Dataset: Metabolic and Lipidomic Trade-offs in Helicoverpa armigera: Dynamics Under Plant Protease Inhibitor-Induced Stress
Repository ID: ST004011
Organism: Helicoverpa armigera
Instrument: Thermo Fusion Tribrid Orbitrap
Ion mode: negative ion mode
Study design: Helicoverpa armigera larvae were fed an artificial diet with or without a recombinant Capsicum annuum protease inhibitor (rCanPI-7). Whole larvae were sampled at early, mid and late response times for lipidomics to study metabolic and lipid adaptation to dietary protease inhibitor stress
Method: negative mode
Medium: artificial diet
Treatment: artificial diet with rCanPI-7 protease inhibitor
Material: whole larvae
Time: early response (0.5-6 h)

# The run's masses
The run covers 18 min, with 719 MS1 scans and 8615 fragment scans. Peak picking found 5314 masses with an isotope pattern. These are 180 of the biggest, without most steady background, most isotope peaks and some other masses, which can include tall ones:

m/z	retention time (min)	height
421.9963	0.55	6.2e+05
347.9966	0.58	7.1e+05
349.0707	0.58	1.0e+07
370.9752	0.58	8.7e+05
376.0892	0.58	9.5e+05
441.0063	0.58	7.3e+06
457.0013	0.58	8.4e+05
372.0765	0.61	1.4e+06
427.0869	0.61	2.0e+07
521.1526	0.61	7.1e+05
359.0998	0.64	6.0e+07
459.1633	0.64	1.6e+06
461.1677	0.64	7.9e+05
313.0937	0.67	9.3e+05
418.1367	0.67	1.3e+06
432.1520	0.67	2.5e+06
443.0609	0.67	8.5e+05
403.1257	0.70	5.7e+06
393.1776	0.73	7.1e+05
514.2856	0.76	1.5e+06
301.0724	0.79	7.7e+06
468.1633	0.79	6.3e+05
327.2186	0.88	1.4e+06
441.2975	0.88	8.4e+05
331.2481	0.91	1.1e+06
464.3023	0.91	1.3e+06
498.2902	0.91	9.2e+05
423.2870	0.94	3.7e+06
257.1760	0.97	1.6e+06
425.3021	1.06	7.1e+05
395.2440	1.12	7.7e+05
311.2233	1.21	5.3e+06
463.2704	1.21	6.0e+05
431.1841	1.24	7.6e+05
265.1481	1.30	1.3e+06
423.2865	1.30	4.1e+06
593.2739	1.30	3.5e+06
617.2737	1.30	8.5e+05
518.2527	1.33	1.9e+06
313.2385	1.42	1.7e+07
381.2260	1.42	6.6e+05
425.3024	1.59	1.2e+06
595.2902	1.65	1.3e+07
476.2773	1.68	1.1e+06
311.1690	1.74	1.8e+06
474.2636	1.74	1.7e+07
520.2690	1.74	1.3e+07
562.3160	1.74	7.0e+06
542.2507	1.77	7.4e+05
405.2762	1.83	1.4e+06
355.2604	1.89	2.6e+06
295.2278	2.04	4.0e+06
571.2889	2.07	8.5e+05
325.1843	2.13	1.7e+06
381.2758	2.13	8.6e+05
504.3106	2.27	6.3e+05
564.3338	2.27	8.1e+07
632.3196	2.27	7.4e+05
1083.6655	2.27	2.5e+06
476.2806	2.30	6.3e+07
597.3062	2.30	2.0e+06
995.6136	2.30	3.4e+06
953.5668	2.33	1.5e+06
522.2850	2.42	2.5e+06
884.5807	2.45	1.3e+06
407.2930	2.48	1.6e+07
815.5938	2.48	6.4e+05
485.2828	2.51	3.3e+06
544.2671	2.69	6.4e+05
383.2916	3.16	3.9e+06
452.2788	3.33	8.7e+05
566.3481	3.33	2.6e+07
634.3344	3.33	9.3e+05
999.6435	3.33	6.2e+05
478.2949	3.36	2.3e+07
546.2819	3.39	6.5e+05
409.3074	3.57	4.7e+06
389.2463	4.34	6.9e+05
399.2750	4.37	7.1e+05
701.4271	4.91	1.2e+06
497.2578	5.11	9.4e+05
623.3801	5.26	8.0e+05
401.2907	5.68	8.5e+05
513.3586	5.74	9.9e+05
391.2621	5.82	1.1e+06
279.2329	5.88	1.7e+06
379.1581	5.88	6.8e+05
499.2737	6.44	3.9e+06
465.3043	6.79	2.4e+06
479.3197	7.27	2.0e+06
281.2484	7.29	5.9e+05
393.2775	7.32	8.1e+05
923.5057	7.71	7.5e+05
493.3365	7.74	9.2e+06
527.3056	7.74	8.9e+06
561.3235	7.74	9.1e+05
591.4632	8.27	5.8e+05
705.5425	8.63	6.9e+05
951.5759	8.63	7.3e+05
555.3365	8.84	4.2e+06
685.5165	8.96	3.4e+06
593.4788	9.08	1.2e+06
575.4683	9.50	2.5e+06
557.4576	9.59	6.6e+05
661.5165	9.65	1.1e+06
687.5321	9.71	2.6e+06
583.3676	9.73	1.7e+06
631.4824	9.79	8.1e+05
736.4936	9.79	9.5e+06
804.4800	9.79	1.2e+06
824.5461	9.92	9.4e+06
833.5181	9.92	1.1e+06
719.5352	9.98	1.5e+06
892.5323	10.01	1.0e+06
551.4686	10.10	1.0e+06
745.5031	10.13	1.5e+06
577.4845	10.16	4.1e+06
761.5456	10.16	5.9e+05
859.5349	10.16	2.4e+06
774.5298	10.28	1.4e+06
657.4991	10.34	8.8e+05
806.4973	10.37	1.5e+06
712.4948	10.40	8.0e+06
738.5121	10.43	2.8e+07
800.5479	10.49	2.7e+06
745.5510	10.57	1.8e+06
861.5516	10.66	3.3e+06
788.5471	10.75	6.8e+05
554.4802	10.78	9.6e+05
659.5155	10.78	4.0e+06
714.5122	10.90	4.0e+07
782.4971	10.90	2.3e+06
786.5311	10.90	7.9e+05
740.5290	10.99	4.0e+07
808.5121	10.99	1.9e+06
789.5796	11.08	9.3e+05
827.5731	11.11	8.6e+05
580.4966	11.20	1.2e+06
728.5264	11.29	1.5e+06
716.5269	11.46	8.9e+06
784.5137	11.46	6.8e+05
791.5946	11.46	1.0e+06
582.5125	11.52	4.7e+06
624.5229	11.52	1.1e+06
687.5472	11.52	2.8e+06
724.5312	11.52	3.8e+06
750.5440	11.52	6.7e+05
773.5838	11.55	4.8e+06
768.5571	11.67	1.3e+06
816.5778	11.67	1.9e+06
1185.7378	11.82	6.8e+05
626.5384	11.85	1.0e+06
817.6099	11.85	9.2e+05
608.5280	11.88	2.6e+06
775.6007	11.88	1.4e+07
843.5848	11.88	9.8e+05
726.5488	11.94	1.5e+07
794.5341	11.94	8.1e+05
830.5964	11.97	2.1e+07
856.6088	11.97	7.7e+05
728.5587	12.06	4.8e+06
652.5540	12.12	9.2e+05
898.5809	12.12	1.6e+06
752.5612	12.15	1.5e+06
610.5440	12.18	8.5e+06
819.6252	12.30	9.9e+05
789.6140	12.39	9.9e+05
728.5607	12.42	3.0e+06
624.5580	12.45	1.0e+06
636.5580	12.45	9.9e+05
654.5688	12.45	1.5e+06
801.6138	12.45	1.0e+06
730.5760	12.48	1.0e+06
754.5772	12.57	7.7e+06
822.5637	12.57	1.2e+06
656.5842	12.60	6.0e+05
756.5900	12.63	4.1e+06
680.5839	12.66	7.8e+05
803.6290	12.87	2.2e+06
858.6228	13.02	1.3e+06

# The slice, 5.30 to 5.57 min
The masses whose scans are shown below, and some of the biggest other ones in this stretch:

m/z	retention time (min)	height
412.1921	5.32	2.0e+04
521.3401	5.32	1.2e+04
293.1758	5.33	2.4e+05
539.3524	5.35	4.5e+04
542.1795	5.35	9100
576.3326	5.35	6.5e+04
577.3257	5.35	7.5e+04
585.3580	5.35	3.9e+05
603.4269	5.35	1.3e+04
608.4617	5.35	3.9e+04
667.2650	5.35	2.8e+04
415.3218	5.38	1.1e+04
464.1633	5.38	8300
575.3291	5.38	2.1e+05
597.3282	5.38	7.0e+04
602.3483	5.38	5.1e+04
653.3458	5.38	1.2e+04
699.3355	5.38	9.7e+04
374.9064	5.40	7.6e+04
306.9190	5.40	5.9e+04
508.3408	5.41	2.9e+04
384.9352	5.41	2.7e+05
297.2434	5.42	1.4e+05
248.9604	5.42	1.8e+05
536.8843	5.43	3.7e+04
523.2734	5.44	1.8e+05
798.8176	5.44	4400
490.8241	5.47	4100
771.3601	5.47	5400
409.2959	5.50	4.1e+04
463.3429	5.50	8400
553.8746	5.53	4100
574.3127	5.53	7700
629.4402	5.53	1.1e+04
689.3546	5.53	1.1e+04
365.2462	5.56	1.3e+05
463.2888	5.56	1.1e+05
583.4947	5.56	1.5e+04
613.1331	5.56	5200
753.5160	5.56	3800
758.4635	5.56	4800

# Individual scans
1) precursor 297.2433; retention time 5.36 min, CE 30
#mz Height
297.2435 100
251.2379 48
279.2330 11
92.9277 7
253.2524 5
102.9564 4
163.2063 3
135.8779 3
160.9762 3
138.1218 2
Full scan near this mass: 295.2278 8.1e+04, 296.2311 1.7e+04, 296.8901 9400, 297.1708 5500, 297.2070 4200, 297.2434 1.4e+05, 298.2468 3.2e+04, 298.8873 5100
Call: Composition C18H33O3-; not identified further. (p = 1.00) Likely class: Fatty Acyls. May be an in-source fragment.

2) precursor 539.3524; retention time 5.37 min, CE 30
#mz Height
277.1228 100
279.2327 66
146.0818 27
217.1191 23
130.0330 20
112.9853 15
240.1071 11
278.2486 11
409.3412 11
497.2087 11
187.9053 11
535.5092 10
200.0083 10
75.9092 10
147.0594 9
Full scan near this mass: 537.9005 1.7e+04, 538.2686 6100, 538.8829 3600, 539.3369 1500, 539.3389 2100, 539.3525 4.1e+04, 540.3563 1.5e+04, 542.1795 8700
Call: Likely formula C29H52N2O5S ([M-H]-, ion C29H51N2O5S-). (p = 0.94). Likely class: Fatty Acyls.
Possible structures for C29H52N2O5S [M-H]- (probability): 0.14 CCCCCC=CCC=CCCCCCCCC(=O)SCCNC(=O)CCNC(=O)C(O)C(C)(C)CO (in silico) | 0.05 CCCCCC=CCC=CCCCCCCCC(=O)OCC(C)(C)C(O)C(=O)NCCC(=O)NCCS (in silico) | 0.81 not listed

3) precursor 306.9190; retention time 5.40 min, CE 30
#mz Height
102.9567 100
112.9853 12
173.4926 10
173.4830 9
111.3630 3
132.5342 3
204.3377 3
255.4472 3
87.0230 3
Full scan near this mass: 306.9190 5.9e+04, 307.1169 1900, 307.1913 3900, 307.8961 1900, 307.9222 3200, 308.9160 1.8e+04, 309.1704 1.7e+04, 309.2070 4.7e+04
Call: Likely salt cluster ion: C4H4O8ClNa4-. This scan alone may not settle the call. (p = 0.95)

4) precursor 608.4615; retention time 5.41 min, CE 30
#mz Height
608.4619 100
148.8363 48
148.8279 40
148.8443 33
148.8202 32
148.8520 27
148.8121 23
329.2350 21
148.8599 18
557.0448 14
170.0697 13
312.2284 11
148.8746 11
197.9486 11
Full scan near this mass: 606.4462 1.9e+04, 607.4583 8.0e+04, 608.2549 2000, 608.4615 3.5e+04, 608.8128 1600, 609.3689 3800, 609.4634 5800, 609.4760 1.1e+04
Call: Composition C36H63O7-; not identified further. What was isolated is the M+1 isotope of that ion.

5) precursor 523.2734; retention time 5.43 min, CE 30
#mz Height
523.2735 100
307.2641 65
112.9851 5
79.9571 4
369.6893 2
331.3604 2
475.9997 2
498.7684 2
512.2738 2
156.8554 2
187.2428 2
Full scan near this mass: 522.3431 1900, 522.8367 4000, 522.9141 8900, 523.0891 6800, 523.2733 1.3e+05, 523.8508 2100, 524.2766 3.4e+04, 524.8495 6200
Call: Ranked ion formulas (unconfirmed): C28H43O7S-, score 0.17. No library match.

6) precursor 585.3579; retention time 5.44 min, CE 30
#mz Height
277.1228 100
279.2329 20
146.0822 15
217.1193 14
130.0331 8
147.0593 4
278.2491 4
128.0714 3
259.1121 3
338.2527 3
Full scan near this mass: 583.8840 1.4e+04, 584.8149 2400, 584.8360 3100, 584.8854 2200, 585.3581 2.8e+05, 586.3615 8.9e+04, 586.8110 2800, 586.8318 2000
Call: Elutes with scan 2, and the two masses fit one molecule, C29H52N2O5S, as [M-H]- there and [M+HCOO]- here. That would make the ion C30H53N2O7S-.

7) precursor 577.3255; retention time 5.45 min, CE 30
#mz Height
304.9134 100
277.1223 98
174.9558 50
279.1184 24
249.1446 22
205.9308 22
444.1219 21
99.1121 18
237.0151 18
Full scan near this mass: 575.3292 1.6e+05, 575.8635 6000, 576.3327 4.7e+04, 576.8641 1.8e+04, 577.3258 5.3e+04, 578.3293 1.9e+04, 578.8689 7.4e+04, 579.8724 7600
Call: Tentative composition C29H52ClN2O5S-. What was isolated is the M+2 isotope of that ion. (p = 0.70)

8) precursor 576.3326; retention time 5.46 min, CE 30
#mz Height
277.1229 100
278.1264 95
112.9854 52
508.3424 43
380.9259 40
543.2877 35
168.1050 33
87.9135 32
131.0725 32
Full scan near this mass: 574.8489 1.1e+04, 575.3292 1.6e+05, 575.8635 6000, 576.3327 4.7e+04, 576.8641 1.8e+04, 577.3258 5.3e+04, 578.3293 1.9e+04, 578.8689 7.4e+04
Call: Likely formula C29H52N2O5S ([M+Cl]-, ion C29H52ClN2O5S-). What was isolated is the M+1 isotope of that ion. (p = 0.71)

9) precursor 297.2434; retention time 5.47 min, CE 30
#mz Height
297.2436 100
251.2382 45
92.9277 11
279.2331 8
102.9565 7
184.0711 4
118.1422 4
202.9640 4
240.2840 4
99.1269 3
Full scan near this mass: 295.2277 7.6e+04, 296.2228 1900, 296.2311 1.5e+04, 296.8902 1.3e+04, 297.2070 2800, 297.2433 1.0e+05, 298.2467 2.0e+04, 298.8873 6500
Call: Mass differences fit H2O to 279.2331, CH2O2 to 251.2382. Tentative composition C18H33O3-. May be an in-source fragment. (p = 0.75)

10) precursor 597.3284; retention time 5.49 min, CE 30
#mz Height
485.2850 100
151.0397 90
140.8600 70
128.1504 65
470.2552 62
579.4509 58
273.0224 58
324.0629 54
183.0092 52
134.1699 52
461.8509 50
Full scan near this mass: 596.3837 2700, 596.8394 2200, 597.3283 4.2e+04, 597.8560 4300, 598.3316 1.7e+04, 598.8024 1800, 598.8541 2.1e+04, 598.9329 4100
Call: Tentative composition C31H49O11-. This scan alone may not settle the call. Much of the strong signal is not assigned to this ion.

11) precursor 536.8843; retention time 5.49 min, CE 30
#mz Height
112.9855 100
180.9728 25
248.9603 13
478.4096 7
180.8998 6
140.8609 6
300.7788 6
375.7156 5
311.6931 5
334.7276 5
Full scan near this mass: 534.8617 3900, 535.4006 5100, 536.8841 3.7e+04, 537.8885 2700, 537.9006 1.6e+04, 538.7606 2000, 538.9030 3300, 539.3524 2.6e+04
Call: Likely inorganic or metal-containing ion. (p = 0.80)

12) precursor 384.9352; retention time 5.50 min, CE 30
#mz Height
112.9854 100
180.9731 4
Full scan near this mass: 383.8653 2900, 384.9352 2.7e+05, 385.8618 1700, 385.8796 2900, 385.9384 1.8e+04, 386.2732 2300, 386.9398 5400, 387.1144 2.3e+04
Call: Likely salt cluster ion: C6O6F9Na2-. (p = 0.96)

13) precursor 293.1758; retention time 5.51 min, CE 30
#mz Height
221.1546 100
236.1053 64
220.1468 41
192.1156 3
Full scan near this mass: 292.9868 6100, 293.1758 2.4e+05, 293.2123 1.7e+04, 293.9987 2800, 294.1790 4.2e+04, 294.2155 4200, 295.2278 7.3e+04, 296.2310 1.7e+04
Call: Ranked ion formulas (unconfirmed): C17H25O4-, score 0.90. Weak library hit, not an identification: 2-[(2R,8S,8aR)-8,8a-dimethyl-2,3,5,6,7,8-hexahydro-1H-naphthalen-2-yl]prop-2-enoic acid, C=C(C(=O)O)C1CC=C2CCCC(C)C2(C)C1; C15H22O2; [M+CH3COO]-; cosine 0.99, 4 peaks.

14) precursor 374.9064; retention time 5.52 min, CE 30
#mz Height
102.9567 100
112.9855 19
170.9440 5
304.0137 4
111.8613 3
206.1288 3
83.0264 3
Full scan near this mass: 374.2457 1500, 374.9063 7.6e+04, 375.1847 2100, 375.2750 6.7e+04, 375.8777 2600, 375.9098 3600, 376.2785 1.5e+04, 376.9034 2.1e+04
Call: Likely salt cluster ion: C5H5O10ClNa5-. (p = 0.97) The spectrum may be mixed.

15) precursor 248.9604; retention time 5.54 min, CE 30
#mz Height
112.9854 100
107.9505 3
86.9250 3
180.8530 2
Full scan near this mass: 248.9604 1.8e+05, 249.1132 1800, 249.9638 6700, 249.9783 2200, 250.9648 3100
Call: Likely inorganic or metal-containing ion. (p = 0.65)

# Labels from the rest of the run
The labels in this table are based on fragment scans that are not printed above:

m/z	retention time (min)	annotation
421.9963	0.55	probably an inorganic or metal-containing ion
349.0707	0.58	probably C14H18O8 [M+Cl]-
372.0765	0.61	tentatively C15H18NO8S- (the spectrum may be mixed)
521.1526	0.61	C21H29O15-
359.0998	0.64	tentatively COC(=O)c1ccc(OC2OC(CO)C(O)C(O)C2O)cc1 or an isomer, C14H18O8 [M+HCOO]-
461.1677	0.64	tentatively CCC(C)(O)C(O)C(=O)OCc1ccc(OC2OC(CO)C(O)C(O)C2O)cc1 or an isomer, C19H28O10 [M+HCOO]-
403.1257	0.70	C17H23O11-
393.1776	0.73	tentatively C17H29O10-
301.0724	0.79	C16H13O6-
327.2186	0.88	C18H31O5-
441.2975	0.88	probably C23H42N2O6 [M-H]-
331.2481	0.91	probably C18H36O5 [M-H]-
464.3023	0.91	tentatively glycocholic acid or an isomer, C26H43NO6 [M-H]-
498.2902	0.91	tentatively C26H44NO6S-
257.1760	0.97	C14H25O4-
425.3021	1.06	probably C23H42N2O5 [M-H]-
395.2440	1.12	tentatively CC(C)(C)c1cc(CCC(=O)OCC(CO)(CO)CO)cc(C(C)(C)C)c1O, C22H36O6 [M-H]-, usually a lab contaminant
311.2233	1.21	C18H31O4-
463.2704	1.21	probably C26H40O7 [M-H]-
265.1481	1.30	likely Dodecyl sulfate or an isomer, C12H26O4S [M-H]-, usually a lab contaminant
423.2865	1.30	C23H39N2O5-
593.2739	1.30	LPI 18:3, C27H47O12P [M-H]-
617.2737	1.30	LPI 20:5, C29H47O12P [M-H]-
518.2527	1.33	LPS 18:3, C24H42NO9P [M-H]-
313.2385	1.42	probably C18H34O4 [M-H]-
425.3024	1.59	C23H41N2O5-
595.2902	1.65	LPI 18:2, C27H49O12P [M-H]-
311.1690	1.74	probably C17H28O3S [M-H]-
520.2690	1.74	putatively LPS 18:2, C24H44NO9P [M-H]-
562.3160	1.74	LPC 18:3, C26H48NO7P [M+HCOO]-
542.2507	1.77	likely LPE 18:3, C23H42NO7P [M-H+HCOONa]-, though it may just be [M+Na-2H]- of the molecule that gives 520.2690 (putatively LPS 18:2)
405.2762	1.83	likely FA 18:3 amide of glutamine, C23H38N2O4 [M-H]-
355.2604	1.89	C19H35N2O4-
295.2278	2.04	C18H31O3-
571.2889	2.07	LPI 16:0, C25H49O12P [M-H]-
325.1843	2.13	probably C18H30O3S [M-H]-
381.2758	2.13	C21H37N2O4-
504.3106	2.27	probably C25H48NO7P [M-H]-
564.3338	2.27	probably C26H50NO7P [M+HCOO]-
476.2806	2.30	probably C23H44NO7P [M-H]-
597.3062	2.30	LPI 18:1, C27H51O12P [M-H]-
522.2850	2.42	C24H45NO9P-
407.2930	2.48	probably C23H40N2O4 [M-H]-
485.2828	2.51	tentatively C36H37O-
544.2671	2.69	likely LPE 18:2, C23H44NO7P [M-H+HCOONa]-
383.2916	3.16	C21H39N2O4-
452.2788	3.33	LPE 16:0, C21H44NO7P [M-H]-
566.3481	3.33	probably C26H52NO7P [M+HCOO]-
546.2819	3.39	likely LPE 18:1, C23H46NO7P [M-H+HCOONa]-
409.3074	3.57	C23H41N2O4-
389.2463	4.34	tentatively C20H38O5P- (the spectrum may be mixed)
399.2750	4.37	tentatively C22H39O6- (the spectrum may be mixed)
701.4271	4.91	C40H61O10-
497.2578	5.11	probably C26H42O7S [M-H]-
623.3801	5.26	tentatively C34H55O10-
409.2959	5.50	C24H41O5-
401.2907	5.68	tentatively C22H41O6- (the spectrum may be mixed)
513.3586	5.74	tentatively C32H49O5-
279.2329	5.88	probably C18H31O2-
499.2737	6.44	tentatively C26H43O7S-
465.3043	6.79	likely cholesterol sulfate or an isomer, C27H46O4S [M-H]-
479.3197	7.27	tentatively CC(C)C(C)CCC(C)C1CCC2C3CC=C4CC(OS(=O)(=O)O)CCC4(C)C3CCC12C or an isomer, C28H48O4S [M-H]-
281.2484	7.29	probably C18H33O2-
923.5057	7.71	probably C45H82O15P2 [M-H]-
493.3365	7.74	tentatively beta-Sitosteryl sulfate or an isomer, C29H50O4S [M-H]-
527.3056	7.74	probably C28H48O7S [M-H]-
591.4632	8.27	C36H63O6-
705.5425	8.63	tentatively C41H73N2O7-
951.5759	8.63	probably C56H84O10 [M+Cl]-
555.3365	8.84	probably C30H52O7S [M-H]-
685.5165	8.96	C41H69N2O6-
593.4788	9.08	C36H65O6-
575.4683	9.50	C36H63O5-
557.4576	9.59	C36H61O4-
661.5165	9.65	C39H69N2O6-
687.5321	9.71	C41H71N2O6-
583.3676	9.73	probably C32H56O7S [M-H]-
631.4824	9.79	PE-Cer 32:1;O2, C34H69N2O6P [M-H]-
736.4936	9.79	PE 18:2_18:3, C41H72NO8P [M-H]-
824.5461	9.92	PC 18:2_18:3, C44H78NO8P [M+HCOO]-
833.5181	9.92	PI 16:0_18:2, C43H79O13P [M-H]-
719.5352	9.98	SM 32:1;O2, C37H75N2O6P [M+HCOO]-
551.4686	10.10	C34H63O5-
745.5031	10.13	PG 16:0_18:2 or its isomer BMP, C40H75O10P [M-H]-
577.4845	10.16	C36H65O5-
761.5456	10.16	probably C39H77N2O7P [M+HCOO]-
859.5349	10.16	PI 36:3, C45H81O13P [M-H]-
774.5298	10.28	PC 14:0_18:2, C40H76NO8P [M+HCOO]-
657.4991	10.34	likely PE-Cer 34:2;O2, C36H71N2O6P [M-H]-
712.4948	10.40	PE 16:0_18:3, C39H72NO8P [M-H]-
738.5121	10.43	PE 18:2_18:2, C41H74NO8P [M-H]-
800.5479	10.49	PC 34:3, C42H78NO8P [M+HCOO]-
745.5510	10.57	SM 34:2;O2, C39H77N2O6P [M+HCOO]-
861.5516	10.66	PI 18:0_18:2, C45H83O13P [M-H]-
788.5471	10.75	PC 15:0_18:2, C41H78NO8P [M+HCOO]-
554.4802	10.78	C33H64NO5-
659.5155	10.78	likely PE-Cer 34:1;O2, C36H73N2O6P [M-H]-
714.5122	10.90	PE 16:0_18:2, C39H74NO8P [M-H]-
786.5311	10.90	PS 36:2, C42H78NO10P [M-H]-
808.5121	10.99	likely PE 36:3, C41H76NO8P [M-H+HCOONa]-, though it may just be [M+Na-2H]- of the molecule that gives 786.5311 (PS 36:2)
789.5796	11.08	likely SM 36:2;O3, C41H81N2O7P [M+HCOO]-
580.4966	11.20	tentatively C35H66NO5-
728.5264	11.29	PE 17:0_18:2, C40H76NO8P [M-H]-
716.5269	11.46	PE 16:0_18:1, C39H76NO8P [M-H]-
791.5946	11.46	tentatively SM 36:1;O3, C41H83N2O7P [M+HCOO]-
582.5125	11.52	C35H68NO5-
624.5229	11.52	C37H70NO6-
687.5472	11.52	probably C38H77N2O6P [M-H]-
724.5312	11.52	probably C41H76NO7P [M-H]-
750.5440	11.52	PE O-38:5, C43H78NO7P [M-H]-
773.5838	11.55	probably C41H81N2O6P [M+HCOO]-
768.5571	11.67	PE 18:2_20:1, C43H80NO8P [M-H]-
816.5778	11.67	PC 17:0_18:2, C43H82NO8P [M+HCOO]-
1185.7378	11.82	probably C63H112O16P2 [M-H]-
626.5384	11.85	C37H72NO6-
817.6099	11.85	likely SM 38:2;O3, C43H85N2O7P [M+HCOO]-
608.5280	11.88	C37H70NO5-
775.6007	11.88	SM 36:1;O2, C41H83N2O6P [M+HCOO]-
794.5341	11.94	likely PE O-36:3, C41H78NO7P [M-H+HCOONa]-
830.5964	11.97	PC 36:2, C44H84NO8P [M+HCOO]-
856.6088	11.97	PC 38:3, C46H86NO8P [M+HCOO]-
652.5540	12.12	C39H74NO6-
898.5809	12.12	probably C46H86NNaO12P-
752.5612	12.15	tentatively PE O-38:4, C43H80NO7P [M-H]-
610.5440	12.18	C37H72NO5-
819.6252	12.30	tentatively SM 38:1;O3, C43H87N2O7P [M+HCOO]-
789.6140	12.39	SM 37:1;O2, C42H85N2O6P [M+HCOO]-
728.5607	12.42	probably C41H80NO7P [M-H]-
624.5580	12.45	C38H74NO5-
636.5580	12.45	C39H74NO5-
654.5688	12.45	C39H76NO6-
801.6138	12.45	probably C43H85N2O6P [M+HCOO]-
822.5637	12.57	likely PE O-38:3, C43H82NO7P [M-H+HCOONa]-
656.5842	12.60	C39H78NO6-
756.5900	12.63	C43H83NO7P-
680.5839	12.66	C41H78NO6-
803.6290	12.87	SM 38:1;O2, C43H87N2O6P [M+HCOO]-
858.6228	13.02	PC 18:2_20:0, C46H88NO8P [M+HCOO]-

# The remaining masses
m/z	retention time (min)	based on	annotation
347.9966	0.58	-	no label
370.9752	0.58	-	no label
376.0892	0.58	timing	probably [M+NO3]- of the molecule that gives 349.0707 (C14H18O8)
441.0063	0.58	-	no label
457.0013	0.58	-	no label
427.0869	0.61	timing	probably [M+HCOO+HCOONa]- of the molecule that gives 359.0998 (tentatively COC(=O)c1ccc(OC2OC(CO)C(O)C(O)C2O)cc1 or an isomer)
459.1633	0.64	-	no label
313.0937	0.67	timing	probably [M-H]- of the molecule that gives 359.0998 (tentatively COC(=O)c1ccc(OC2OC(CO)C(O)C(O)C2O)cc1 or an isomer)
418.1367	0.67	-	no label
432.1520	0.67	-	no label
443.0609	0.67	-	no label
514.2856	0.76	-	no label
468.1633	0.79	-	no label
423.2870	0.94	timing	probably [M-H-H2O]- of the molecule that gives 441.2975 (C23H42N2O6)
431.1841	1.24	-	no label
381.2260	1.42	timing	probably [M-H+HCOONa]- of the molecule that gives 313.2385 (C18H34O4)
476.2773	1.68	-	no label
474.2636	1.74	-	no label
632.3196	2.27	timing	probably [M+HCOO+HCOONa]- of the molecule that gives 564.3338 (C26H50NO7P)
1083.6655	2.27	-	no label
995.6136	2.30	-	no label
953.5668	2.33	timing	probably [2M-H]- of the molecule that gives 476.2806 (C23H44NO7P)
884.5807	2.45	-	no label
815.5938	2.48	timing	probably [2M-H]- of the molecule that gives 407.2930 (C23H40N2O4)
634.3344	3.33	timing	probably [M+HCOO+HCOONa]- of the molecule that gives 566.3481 (C26H52NO7P)
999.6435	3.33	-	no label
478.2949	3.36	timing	probably [M-H]- of the molecule that gives 546.2819 (likely LPE 18:1)
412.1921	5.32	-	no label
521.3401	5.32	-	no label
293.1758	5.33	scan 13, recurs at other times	no label (perhaps background, or a peak's tail)
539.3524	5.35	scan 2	probably C29H52N2O5S [M-H]-
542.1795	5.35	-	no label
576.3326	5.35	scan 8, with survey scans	probably an isotope peak of 575.3291
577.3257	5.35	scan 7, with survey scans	probably an isotope peak of 575.3291
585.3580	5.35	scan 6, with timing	probably [M+HCOO]- of the molecule that gives 539.3524 (C29H52N2O5S)
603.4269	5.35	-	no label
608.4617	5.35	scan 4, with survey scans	probably an isotope peak of 607.4584
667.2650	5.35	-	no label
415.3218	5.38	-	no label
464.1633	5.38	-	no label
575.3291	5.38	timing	probably [M+Cl]- of the molecule that gives 539.3524 (C29H52N2O5S)
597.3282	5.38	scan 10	tentatively C31H49O11- (the spectrum may be mixed)
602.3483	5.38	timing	probably [M+NO3]- of the molecule that gives 539.3524 (C29H52N2O5S)
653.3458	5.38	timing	probably [M+CF3COO]- of the molecule that gives 539.3524 (C29H52N2O5S)
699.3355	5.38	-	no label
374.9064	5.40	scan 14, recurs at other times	probably a salt cluster ion (perhaps background, or a peak's tail)
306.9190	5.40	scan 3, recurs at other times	probably a salt cluster ion (perhaps background, or a peak's tail)
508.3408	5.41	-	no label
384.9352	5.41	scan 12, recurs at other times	probably a salt cluster ion (perhaps background, or a peak's tail)
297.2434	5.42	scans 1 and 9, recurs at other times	C18H33O3- (perhaps background, or a peak's tail)
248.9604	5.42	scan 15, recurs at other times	probably an inorganic or metal-containing ion (perhaps background, or a peak's tail)
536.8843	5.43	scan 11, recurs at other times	probably an inorganic or metal-containing ion (perhaps background, or a peak's tail)
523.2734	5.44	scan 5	no label
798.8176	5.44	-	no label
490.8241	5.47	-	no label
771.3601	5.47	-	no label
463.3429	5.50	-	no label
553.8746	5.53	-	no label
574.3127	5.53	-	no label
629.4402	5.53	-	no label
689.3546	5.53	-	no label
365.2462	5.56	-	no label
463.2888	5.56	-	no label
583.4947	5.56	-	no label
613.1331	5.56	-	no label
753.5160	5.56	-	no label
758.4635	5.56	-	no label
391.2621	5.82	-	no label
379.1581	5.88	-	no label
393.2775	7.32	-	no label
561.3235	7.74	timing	probably [M-H+HCOONa]- of the molecule that gives 493.3365 (tentatively beta-Sitosteryl sulfate or an isomer)
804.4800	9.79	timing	probably [M-H+HCOONa]- of the molecule that gives 736.4936 (PE 18:2_18:3)
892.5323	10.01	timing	probably [M+HCOO+HCOONa]- of the molecule that gives 824.5461 (PC 18:2_18:3)
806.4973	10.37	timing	probably [M-H+HCOONa]- of the molecule that gives 738.5121 (PE 18:2_18:2)
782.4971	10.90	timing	probably [M-H+HCOONa]- of the molecule that gives 714.5122 (PE 16:0_18:2)
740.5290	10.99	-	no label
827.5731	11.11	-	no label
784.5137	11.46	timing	probably [M-H+HCOONa]- of the molecule that gives 716.5269 (PE 16:0_18:1)
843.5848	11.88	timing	probably [M+HCOO+HCOONa]- of the molecule that gives 775.6007 (SM 36:1;O2)
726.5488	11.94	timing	probably [M-H]- of the molecule that gives 794.5341 (likely PE O-36:3)
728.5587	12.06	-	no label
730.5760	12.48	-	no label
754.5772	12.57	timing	probably [M-H]- of the molecule that gives 822.5637 (likely PE O-38:3)

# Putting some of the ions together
- At 0.58 min, 2 masses probably come from one molecule, C14H18O8: 349.0707 [M+Cl]- and 376.0892 [M+NO3]-.
- At 0.64 min, 3 masses probably come from one molecule, tentatively COC(=O)c1ccc(OC2OC(CO)C(O)C(O)C2O)cc1 or an isomer (C14H18O8): 359.0998 [M+HCOO]-, 313.0937 [M-H]- and 427.0869 [M+HCOO+HCOONa]-.
- At 0.88 min, 2 masses probably come from one molecule, C23H42N2O6: 441.2975 [M-H]- and 423.2870 [M-H-H2O]-.
- At 1.42 min, 2 masses probably come from one molecule, C18H34O4: 313.2385 [M-H]- and 381.2260 [M-H+HCOONa]-.
- At 2.27 min, 2 masses probably come from one molecule, C26H50NO7P: 564.3338 [M+HCOO]- and 632.3196 [M+HCOO+HCOONa]-.
- At 2.30 min, 2 masses probably come from one molecule, C23H44NO7P: 476.2806 [M-H]- and 953.5668 [2M-H]-.
- At 2.48 min, 2 masses probably come from one molecule, C23H40N2O4: 407.2930 [M-H]- and 815.5938 [2M-H]-.
- At 3.33 min, 2 masses probably come from one molecule, C26H52NO7P: 566.3481 [M+HCOO]- and 634.3344 [M+HCOO+HCOONa]-.
- At 3.39 min, 2 masses probably come from one molecule, likely LPE 18:1 (C23H46NO7P): 546.2819 [M-H+HCOONa]- and 478.2949 [M-H]-.
- At 5.35 min, 5 masses probably come from one molecule, C29H52N2O5S: 539.3524 [M-H]-, 585.3580 [M+HCOO]-, 575.3291 [M+Cl]-, 602.3483 [M+NO3]- and 653.3458 [M+CF3COO]-.
- At 7.74 min, 2 masses probably come from one molecule, tentatively beta-Sitosteryl sulfate or an isomer (C29H50O4S): 493.3365 [M-H]- and 561.3235 [M-H+HCOONa]-.
- At 9.79 min, 2 masses probably come from one molecule, PE 18:2_18:3 (C41H72NO8P): 736.4936 [M-H]- and 804.4800 [M-H+HCOONa]-.
- At 9.92 min, 2 masses probably come from one molecule, PC 18:2_18:3 (C44H78NO8P): 824.5461 [M+HCOO]- and 892.5323 [M+HCOO+HCOONa]-.
- At 10.43 min, 2 masses probably come from one molecule, PE 18:2_18:2 (C41H74NO8P): 738.5121 [M-H]- and 806.4973 [M-H+HCOONa]-.
- At 10.90 min, 2 masses probably come from one molecule, PE 16:0_18:2 (C39H74NO8P): 714.5122 [M-H]- and 782.4971 [M-H+HCOONa]-.
- At 11.46 min, 2 masses probably come from one molecule, PE 16:0_18:1 (C39H76NO8P): 716.5269 [M-H]- and 784.5137 [M-H+HCOONa]-.
- At 11.88 min, 2 masses probably come from one molecule, SM 36:1;O2 (C41H83N2O6P): 775.6007 [M+HCOO]- and 843.5848 [M+HCOO+HCOONa]-.
- At 11.94 min, 2 masses probably come from one molecule, likely PE O-36:3 (C41H78NO7P): 794.5341 [M-H+HCOONa]- and 726.5488 [M-H]-.
- At 12.57 min, 2 masses probably come from one molecule, likely PE O-38:3 (C43H82NO7P): 822.5637 [M-H+HCOONa]- and 754.5772 [M-H]-.